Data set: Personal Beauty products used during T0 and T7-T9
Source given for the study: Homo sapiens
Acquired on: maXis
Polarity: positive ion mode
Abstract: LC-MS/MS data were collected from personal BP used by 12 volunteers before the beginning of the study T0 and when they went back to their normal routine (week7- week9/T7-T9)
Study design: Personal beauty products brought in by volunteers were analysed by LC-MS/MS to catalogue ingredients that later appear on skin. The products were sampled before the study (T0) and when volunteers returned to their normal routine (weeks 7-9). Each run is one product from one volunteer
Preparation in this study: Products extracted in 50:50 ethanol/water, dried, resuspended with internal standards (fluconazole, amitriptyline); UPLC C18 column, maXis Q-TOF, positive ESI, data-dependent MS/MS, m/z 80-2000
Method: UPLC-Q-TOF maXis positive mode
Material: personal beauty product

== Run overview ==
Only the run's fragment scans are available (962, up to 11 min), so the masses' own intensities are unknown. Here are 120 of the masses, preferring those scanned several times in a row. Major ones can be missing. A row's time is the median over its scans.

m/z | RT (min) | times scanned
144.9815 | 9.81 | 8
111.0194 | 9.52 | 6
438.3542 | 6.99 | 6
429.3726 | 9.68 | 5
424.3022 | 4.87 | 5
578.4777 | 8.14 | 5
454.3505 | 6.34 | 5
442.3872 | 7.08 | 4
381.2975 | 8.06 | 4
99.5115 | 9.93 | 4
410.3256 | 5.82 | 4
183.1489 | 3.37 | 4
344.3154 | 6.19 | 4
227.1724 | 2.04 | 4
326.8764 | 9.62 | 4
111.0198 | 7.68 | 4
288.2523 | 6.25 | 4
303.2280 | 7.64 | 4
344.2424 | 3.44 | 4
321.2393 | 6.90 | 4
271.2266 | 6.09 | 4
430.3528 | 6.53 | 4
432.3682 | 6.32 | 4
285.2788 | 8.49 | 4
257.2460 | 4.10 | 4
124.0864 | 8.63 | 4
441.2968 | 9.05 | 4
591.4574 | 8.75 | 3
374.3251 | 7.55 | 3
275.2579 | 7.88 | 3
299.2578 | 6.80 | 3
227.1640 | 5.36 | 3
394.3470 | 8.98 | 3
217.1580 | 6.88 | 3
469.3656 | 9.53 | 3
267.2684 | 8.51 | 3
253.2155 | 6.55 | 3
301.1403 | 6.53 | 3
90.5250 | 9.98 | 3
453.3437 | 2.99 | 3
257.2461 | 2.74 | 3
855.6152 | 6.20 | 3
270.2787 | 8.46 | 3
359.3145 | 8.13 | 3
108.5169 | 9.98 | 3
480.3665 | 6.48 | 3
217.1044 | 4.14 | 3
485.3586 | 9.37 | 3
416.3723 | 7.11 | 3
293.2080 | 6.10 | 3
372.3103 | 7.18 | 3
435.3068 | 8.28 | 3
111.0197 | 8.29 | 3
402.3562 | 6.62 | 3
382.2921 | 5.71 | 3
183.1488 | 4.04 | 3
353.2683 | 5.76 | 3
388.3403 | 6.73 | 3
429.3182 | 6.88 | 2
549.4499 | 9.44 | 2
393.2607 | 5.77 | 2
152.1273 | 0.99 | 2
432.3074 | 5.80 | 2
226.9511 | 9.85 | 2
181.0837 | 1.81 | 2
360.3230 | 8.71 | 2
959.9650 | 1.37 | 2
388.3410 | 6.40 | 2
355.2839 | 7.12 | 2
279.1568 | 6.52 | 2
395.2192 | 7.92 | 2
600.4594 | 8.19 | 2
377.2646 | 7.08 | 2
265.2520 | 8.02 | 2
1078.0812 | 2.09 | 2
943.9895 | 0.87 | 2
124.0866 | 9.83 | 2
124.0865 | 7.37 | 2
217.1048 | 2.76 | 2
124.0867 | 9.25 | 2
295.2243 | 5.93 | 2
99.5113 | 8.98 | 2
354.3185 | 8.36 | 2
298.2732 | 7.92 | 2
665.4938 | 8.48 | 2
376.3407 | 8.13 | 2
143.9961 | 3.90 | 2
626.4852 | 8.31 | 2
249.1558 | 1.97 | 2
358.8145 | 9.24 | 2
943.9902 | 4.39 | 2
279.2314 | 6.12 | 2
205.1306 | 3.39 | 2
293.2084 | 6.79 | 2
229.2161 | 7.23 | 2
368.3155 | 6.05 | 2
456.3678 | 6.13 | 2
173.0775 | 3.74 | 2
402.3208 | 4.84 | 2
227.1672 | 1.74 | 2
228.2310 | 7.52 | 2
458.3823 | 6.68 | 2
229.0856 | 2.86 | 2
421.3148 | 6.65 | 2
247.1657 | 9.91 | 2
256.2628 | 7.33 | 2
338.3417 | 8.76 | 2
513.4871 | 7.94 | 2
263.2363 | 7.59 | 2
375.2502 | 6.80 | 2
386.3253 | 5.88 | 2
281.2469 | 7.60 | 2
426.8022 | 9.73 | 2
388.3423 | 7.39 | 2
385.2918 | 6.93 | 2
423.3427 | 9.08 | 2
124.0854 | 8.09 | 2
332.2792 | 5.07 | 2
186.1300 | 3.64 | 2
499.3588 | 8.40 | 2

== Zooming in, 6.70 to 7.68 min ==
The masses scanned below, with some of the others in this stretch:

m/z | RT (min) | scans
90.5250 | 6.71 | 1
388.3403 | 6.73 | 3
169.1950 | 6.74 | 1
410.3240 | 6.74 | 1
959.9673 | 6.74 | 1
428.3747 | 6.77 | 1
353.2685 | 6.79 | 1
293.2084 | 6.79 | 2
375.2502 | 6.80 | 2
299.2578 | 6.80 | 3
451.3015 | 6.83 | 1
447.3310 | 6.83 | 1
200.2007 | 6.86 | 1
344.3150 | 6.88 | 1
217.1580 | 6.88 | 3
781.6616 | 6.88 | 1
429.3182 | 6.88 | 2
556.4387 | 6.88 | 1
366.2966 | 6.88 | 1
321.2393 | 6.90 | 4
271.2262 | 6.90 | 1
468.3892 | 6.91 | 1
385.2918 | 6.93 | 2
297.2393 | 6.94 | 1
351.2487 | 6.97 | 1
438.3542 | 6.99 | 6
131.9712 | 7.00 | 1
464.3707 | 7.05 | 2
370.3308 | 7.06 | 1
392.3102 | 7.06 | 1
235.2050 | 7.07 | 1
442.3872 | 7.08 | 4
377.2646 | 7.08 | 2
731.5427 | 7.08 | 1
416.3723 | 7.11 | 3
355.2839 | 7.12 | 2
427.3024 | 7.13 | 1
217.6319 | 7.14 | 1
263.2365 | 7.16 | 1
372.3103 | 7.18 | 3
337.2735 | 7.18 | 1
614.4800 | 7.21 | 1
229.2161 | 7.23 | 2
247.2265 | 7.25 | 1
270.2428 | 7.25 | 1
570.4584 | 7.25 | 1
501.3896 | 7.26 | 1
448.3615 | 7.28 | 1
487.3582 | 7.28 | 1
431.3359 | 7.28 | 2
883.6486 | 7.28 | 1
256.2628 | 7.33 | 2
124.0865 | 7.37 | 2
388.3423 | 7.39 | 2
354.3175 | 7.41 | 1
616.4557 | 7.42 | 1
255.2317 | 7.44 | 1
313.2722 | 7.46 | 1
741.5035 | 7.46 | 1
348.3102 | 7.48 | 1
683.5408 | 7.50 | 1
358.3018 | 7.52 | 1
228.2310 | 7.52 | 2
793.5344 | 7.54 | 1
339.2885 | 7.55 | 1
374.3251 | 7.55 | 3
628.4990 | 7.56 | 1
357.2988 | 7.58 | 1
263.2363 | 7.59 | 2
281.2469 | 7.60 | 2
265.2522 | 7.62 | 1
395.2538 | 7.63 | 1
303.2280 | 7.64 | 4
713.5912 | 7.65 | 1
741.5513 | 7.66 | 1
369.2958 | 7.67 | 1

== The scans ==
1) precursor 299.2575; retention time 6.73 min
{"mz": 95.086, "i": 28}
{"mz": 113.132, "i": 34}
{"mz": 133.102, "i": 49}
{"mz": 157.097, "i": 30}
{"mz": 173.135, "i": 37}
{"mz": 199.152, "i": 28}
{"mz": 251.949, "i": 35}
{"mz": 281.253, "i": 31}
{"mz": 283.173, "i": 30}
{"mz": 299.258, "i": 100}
Ion formula probably C18H35O3+. Some main peaks are unassigned, so the spectrum may be mixed.

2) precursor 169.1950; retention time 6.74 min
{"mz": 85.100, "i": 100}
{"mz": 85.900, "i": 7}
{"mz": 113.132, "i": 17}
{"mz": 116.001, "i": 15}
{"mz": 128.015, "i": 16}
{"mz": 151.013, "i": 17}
Composition C12H25+; not identified further.
Assigned peaks:
113.132 C8H17+ (C4H8 lost)
85.100 C6H13+ (C6H12 lost)

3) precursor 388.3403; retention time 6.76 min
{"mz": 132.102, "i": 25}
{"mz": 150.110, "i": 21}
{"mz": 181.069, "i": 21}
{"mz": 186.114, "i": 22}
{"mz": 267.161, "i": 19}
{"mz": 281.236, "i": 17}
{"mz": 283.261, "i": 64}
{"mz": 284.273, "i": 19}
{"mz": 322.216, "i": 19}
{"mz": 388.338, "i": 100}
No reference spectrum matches. Candidate ion formulas, none certain: C22H46NO4+, score 0.15.

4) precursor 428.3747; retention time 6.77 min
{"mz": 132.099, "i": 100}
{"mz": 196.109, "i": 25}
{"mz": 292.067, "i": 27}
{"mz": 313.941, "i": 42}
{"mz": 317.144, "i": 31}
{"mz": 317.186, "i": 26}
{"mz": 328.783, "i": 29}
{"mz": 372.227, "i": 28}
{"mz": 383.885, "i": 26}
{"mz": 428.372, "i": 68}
Ion formula probably C25H50NO4+. Some main peaks are unassigned, so the spectrum may be mixed.

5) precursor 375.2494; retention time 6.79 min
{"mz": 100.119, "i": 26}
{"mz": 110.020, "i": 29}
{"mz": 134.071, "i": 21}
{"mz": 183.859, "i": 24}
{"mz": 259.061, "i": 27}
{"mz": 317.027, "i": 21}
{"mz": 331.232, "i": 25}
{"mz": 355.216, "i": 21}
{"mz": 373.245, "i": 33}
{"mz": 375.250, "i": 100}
Ion formula probably C21H36NaO4+. This ion alone may not settle the call. Some main peaks are unassigned, so the spectrum may be mixed.

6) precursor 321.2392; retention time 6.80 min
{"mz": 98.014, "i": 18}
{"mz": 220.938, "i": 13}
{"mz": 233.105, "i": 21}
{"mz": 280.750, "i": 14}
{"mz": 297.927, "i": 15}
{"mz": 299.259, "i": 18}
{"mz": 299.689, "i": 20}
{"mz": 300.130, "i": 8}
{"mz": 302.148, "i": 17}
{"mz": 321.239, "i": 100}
Composition C18H34NaO3+; not identified further. This ion alone may not settle the call.

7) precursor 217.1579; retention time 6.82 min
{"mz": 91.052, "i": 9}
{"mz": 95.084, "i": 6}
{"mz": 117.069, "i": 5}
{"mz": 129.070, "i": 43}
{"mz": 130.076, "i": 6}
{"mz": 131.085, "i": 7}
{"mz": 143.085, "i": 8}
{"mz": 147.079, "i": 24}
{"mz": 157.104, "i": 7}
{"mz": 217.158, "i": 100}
Composition C15H21O+; not identified further. Class: Cinnamaldehydes.
Assigned peaks:
217.158 C15H21O+ (precursor)
147.079 C10H11O+ (C5H10 lost)
143.085 C11H11+ (C4H10O lost)
131.085 C10H11+ (C5H10O lost)
129.070 C10H9+ (C5H12O lost)
117.069 C9H9+
95.084 C7H11+

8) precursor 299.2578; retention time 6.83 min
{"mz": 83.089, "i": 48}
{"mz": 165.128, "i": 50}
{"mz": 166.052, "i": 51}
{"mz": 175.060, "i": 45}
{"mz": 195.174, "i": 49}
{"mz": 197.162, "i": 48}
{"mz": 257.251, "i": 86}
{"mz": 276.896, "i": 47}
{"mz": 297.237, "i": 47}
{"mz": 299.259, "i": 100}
Ion formula probably C18H35O3+. Some main peaks are unassigned, so the spectrum may be mixed.

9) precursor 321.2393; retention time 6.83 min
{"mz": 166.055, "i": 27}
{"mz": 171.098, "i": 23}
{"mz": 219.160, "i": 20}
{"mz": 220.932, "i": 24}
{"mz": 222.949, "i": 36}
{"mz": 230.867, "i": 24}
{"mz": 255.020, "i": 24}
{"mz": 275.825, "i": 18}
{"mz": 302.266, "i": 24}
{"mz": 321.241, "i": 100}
Ion formula probably C18H34NaO3+. This ion alone may not settle the call. Some main peaks are unassigned, so the spectrum may be mixed.

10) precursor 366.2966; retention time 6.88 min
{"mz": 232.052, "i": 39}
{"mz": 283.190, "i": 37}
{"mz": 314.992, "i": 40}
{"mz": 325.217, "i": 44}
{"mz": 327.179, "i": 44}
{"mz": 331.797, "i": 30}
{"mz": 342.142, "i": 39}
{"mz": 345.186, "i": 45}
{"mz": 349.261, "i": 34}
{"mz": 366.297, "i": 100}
Composition C20H41NNaO3+; not identified further. This ion alone may not settle the call. Some main peaks are unassigned, so the spectrum may be mixed.

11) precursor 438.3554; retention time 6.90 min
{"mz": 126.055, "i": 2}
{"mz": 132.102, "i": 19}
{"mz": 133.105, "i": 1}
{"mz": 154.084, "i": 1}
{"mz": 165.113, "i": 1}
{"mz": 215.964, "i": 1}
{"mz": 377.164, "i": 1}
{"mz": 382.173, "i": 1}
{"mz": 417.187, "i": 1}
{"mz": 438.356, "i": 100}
Tentatively CCCCCCCCCCCCCCCCCC(=O)OCCN(CCO)CCO or a related isomer (C24H49NO4, [M+Na]+). This ion alone may not settle the call.
Assigned peaks:
438.356 C24H49NNaO4+ (precursor)
165.113 C7H17O4+
154.084 C6H13NNaO2+
132.102 C6H14NO2+
126.055 C6H8NO2+

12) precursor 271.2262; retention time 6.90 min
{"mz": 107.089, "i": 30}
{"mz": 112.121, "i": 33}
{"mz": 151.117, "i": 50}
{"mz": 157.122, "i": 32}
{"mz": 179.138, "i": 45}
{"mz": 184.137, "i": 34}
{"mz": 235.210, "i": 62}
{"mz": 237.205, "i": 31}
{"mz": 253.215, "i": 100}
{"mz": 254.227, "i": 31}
Ion formula probably C16H31O3+. Some main peaks are unassigned, so the spectrum may be mixed.

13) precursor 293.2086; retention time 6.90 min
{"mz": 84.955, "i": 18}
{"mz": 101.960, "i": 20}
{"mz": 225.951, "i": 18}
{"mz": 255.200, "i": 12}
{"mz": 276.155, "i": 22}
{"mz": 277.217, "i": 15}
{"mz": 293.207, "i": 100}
Ion formula probably C16H30NaO3+. This ion alone may not settle the call. Some main peaks are unassigned, so the spectrum may be mixed.

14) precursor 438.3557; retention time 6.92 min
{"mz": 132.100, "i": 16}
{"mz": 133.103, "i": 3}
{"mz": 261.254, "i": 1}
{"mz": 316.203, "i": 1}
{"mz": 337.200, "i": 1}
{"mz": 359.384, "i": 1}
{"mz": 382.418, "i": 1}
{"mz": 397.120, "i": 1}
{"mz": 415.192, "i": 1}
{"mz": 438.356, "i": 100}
Composition C24H49NNaO4+; not identified further. This ion alone may not settle the call.

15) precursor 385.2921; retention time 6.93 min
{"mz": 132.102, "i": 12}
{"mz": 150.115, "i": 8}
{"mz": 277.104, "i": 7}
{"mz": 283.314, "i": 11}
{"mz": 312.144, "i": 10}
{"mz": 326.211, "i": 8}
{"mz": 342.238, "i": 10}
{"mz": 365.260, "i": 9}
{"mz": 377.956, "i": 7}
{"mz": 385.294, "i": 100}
Ion formula probably C22H41O5+. A better scan would help confirm this.

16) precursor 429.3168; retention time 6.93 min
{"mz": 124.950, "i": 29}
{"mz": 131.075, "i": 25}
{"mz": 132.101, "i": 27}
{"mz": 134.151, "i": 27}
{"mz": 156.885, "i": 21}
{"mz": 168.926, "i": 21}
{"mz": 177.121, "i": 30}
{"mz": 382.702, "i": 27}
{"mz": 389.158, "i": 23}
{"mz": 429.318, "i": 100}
Ion formula probably C22H46NaO6+. This ion alone may not settle the call. Some main peaks are unassigned, so the spectrum may be mixed.

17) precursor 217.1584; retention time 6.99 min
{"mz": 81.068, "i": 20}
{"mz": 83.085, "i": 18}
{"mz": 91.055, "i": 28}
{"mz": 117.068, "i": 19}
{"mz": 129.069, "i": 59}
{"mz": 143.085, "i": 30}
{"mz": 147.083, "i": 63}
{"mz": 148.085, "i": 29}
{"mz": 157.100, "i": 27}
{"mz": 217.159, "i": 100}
Composition C15H21O+; not identified further.

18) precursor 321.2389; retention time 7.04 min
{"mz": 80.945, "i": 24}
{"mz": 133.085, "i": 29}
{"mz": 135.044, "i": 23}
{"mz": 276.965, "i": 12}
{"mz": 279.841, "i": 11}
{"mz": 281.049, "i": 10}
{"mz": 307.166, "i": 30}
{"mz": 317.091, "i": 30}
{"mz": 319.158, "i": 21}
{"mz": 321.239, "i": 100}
Ion formula probably C18H34NaO3+. This ion alone may not settle the call.

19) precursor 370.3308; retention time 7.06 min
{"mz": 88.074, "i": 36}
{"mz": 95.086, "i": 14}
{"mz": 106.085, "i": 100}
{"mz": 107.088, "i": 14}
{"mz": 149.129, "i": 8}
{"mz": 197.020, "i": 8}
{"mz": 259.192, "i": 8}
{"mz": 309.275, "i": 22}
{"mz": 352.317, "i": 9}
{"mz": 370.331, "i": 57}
Composition C22H44NO3+; not identified further.
Assigned peaks:
370.331 C22H44NO3+ (precursor)
106.085 C4H12NO2+
95.086 C7H11+

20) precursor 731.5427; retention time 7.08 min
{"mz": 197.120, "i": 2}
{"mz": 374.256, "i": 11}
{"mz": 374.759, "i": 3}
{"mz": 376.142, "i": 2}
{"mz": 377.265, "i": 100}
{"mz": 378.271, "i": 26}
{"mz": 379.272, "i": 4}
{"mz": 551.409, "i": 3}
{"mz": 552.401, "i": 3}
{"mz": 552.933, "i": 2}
Composition C42H76NaO8+; not identified further.

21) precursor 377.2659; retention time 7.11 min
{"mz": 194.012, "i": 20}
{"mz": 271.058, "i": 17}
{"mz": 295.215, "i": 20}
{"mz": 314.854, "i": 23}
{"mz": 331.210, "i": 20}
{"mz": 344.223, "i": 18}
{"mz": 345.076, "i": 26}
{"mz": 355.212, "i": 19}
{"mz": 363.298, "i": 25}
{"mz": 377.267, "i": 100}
Composition C21H38NaO4+; not identified further. This ion alone may not settle the call. Some main peaks are unassigned, so the spectrum may be mixed.

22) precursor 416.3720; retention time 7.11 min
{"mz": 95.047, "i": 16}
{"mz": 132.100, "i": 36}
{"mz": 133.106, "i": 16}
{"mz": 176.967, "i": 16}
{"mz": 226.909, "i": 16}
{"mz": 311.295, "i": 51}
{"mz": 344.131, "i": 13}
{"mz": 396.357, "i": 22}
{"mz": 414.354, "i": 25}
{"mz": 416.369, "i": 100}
Ion formula probably C24H50NO4+. A better scan would help confirm this.

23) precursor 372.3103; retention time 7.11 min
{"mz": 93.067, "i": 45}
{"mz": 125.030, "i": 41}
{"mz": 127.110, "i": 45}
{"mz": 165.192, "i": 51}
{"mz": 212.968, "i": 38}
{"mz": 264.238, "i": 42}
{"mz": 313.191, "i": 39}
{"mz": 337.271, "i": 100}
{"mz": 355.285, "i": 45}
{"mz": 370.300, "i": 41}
Ion formula probably C21H42NO4+. Some main peaks are unassigned, so the spectrum may be mixed.

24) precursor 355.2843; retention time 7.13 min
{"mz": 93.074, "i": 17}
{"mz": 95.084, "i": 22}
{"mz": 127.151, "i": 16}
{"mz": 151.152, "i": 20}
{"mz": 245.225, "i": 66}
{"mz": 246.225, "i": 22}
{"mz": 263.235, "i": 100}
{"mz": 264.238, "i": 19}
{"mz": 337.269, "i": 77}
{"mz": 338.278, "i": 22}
Probably MG 18:2, C21H38O4, as [M+H]+.

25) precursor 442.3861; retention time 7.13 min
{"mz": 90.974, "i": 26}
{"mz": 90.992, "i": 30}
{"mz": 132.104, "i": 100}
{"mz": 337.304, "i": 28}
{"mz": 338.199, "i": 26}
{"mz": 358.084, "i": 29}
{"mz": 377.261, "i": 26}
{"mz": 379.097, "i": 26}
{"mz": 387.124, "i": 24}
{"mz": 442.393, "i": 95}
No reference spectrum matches. Formula: undetermined.

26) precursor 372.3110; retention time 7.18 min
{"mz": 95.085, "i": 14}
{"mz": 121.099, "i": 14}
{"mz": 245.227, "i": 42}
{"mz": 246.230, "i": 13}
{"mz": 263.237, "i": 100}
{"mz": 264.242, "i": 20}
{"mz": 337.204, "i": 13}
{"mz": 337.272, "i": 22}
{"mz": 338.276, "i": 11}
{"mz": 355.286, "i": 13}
Comes out with scan 24, and together they fit one molecule, C21H38O4, as [M+H]+ there and [M+NH4]+ here. The ion is then C21H42NO4+.
Assigned peaks:
355.286 C21H39O4+ (NH3 lost)
337.272 C21H37O3+ (H2O + NH3 lost)
263.237 C18H31O+
245.227 C18H29+
95.085 C7H11+

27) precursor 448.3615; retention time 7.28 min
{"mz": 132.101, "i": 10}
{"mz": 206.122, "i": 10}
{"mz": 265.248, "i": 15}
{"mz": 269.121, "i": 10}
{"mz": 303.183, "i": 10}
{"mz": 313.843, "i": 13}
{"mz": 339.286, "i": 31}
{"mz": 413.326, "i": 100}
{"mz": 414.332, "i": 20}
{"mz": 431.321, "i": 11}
Ion formula probably C24H50NO6+. This ion alone may not settle the call.
Assigned peaks:
413.326 C24H45O5+ (H2O + NH3 lost)
132.101 C6H14NO2+

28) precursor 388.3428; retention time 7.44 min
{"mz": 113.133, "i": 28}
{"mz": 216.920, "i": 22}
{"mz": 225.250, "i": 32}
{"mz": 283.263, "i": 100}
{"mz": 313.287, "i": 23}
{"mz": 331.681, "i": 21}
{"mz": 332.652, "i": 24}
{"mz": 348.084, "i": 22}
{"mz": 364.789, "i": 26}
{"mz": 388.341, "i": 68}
Ion formula probably C22H46NO4+. Some main peaks are unassigned, so the spectrum may be mixed.

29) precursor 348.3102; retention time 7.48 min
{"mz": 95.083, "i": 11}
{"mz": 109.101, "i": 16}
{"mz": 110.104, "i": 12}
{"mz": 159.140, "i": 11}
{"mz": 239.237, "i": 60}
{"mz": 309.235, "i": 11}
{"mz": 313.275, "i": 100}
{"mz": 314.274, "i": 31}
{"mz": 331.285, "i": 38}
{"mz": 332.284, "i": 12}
Probably MG 16:0, C19H38O4, as [M+NH4]+.
Assigned peaks:
331.285 C19H39O4+ (NH3 lost)
313.275 C19H37O3+ (H2O + NH3 lost)
239.237 C16H31O+
109.101 C8H13+

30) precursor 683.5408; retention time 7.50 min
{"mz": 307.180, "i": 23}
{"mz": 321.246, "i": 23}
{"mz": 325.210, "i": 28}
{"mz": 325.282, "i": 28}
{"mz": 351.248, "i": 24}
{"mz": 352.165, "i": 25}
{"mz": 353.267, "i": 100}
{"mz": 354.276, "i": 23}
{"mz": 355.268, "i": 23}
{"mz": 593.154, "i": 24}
Comes out with scan 29, and together they fit one molecule, C19H38O4, as [M+NH4]+ there and [2M+Na]+ here. So this ion is probably C38H76NaO8+.

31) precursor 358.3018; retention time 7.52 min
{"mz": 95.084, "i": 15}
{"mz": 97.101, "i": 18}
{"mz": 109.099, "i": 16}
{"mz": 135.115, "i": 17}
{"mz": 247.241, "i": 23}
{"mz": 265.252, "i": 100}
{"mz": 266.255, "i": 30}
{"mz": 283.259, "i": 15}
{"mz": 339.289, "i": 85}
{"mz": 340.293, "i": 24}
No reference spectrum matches. Formula: undetermined. Low-mass fragments fit 97.101 C7H13+.

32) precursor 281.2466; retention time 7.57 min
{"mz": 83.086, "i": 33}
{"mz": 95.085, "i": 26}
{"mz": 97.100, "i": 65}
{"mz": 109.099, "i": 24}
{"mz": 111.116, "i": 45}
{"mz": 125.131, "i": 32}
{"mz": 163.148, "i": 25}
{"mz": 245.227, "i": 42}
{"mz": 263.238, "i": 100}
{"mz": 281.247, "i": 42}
Composition C18H33O2+; not identified further.
Assigned peaks:
281.247 C18H33O2+ (precursor)
263.238 C18H31O+ (H2O lost)
245.227 C18H29+ (2 H2O lost)
163.148 C12H19+
125.131 C9H17+
111.116 C8H15+
97.100 C7H13+
95.085 C7H11+
83.086 C6H11+

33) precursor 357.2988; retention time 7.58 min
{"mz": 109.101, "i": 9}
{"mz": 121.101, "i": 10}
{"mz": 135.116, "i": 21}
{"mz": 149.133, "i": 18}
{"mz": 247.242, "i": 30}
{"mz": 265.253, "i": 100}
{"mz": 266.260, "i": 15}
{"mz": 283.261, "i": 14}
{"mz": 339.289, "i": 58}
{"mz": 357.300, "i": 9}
C21H40O4, [M+H]+: MG 18:1 or an isomer (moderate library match). Double-bond position and branching are not determined.
Assigned peaks:
357.300 C21H41O4+ (precursor)
339.289 C21H39O3+ (H2O lost)
283.261 C18H35O2+ (C3H6O2 lost)
265.253 C18H33O+ (C3H8O3 lost)
247.242 C18H31+
149.133 C11H17+
135.116 C10H15+
121.101 C9H13+
109.101 C8H13+

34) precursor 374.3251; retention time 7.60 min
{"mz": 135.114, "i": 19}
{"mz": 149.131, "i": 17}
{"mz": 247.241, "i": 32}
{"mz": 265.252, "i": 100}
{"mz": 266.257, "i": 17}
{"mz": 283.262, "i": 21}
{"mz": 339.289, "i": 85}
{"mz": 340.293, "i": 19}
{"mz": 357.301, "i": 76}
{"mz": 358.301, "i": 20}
Comes out with scan 33, and together they fit one molecule, C21H40O4, as [M+H]+ there and [M+NH4]+ here. Lipid MG 18:1 (C21H40O4, [M+NH4]+); chains and positions are not fixed.
Assigned peaks:
357.301 C21H41O4+ (NH3 lost)
339.289 C21H39O3+ (H2O + NH3 lost)
283.262 C18H35O2+ (C3H9NO2 lost)
265.252 C18H33O+
247.241 C18H31+

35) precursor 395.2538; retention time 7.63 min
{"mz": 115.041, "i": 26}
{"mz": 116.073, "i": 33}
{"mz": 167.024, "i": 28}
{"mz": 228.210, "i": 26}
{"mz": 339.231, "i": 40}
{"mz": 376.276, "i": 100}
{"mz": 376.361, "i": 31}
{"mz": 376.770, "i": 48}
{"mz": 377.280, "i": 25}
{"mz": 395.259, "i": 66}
Elutes with scan 34, and together they fit one molecule, C21H40O4, as [M+NH4]+ there and [M+K]+ here. The ion is then C21H40KO4+.

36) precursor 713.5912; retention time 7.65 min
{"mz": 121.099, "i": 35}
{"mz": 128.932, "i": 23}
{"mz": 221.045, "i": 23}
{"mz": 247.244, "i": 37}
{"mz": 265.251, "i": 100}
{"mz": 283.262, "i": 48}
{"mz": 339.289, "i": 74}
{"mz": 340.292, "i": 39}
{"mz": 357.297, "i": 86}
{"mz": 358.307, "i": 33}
Comes out with scan 33, and together they fit one molecule, C21H40O4, as [M+H]+ there and [2M+H]+ here. The ion is then C42H81O8+.

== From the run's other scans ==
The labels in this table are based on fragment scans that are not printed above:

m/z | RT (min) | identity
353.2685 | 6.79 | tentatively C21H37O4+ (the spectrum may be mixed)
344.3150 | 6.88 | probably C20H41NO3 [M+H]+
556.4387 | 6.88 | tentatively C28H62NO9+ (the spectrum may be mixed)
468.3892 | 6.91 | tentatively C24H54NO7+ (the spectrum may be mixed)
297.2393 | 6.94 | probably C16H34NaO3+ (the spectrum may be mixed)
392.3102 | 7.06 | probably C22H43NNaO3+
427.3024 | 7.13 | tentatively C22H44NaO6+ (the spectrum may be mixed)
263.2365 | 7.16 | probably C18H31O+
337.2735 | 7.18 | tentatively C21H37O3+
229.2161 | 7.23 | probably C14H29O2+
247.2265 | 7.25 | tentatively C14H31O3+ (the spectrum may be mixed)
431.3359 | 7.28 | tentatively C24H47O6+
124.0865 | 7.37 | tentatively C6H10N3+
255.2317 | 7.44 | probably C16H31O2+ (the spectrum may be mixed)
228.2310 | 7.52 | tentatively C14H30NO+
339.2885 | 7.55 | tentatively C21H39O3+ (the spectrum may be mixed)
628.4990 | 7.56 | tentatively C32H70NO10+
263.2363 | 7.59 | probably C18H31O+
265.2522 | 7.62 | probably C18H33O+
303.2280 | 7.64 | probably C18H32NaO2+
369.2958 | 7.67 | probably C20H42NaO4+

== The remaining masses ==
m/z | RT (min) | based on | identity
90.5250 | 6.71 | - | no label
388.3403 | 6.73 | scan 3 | no label
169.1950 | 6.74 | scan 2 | C12H25+
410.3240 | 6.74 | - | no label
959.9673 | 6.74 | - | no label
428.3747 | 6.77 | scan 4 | tentatively C25H50NO4+ (the spectrum may be mixed)
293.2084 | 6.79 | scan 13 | tentatively C16H30NaO3+ (the spectrum may be mixed)
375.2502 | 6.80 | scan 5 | tentatively C21H36NaO4+ (the spectrum may be mixed)
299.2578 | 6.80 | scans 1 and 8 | tentatively C18H35O3+ (the spectrum may be mixed)
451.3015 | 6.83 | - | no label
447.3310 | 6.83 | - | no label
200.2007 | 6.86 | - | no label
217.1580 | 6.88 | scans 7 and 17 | C15H21O+
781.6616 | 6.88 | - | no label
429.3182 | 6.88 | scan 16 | tentatively C22H46NaO6+ (the spectrum may be mixed)
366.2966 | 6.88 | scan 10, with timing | probably [M+Na]+ of the molecule that gives 344.3150 (C20H41NO3)
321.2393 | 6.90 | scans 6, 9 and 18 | probably C18H34NaO3+
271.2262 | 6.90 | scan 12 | tentatively C16H31O3+ (the spectrum may be mixed)
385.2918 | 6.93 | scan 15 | tentatively C22H41O5+
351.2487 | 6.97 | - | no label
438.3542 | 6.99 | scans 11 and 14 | tentatively CCCCCCCCCCCCCCCCCC(=O)OCCN(CCO)CCO or an isomer, C24H49NO4 [M+Na]+, usually a lab contaminant
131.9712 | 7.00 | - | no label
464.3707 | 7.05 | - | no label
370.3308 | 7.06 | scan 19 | C22H44NO3+
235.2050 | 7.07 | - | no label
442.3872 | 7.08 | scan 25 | no label
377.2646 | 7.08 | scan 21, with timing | probably [M+Na]+ of the molecule that gives 355.2839 (likely MG 18:2)
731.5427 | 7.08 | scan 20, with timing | probably [2M+Na]+ of the molecule that gives 355.2839 (likely MG 18:2)
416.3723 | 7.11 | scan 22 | tentatively C24H50NO4+
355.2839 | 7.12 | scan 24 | likely MG 18:2, C21H38O4 [M+H]+
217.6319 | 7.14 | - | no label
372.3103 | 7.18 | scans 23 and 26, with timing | probably [M+NH4]+ of the molecule that gives 355.2839 (likely MG 18:2)
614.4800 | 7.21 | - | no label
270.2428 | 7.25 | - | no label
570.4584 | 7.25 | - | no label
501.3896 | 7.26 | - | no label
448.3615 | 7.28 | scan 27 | tentatively C24H50NO6+
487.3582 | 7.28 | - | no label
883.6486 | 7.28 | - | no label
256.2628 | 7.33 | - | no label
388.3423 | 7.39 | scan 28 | tentatively C22H46NO4+ (the spectrum may be mixed)
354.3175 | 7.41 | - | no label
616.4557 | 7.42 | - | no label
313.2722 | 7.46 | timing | probably [M+H-H2O]+ of the molecule that gives 348.3102 (likely MG 16:0)
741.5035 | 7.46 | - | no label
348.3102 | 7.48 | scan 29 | likely MG 16:0, C19H38O4 [M+NH4]+
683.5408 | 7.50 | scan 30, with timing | probably [2M+Na]+ of the molecule that gives 348.3102 (likely MG 16:0)
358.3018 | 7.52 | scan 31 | no label
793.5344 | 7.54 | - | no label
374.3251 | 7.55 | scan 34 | MG 18:1, C21H40O4 [M+NH4]+
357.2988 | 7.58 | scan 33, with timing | probably [M+H]+ of the molecule that gives 374.3251 (MG 18:1)
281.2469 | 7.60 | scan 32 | C18H33O2+
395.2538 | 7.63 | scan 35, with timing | probably [M+K]+ of the molecule that gives 374.3251 (MG 18:1)
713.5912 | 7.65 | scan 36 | tentatively C42H81O8+
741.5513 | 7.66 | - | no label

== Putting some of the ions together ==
- At 6.88 min, 2 masses probably come from one molecule, C20H41NO3: 344.3150 [M+H]+ and 366.2966 [M+Na]+.
- At 7.12 min, 4 masses probably come from one molecule, likely MG 18:2 (C21H38O4): 355.2839 [M+H]+, 377.2646 [M+Na]+, 372.3103 [M+NH4]+ and 731.5427 [2M+Na]+.
- At 7.48 min, 3 masses probably come from one molecule, likely MG 16:0 (C19H38O4): 348.3102 [M+NH4]+, 313.2722 [M+H-H2O]+ and 683.5408 [2M+Na]+.
- At 7.55 min, 3 masses probably come from one molecule, MG 18:1 (C21H40O4): 374.3251 [M+NH4]+, 357.2988 [M+H]+ and 395.2538 [M+K]+.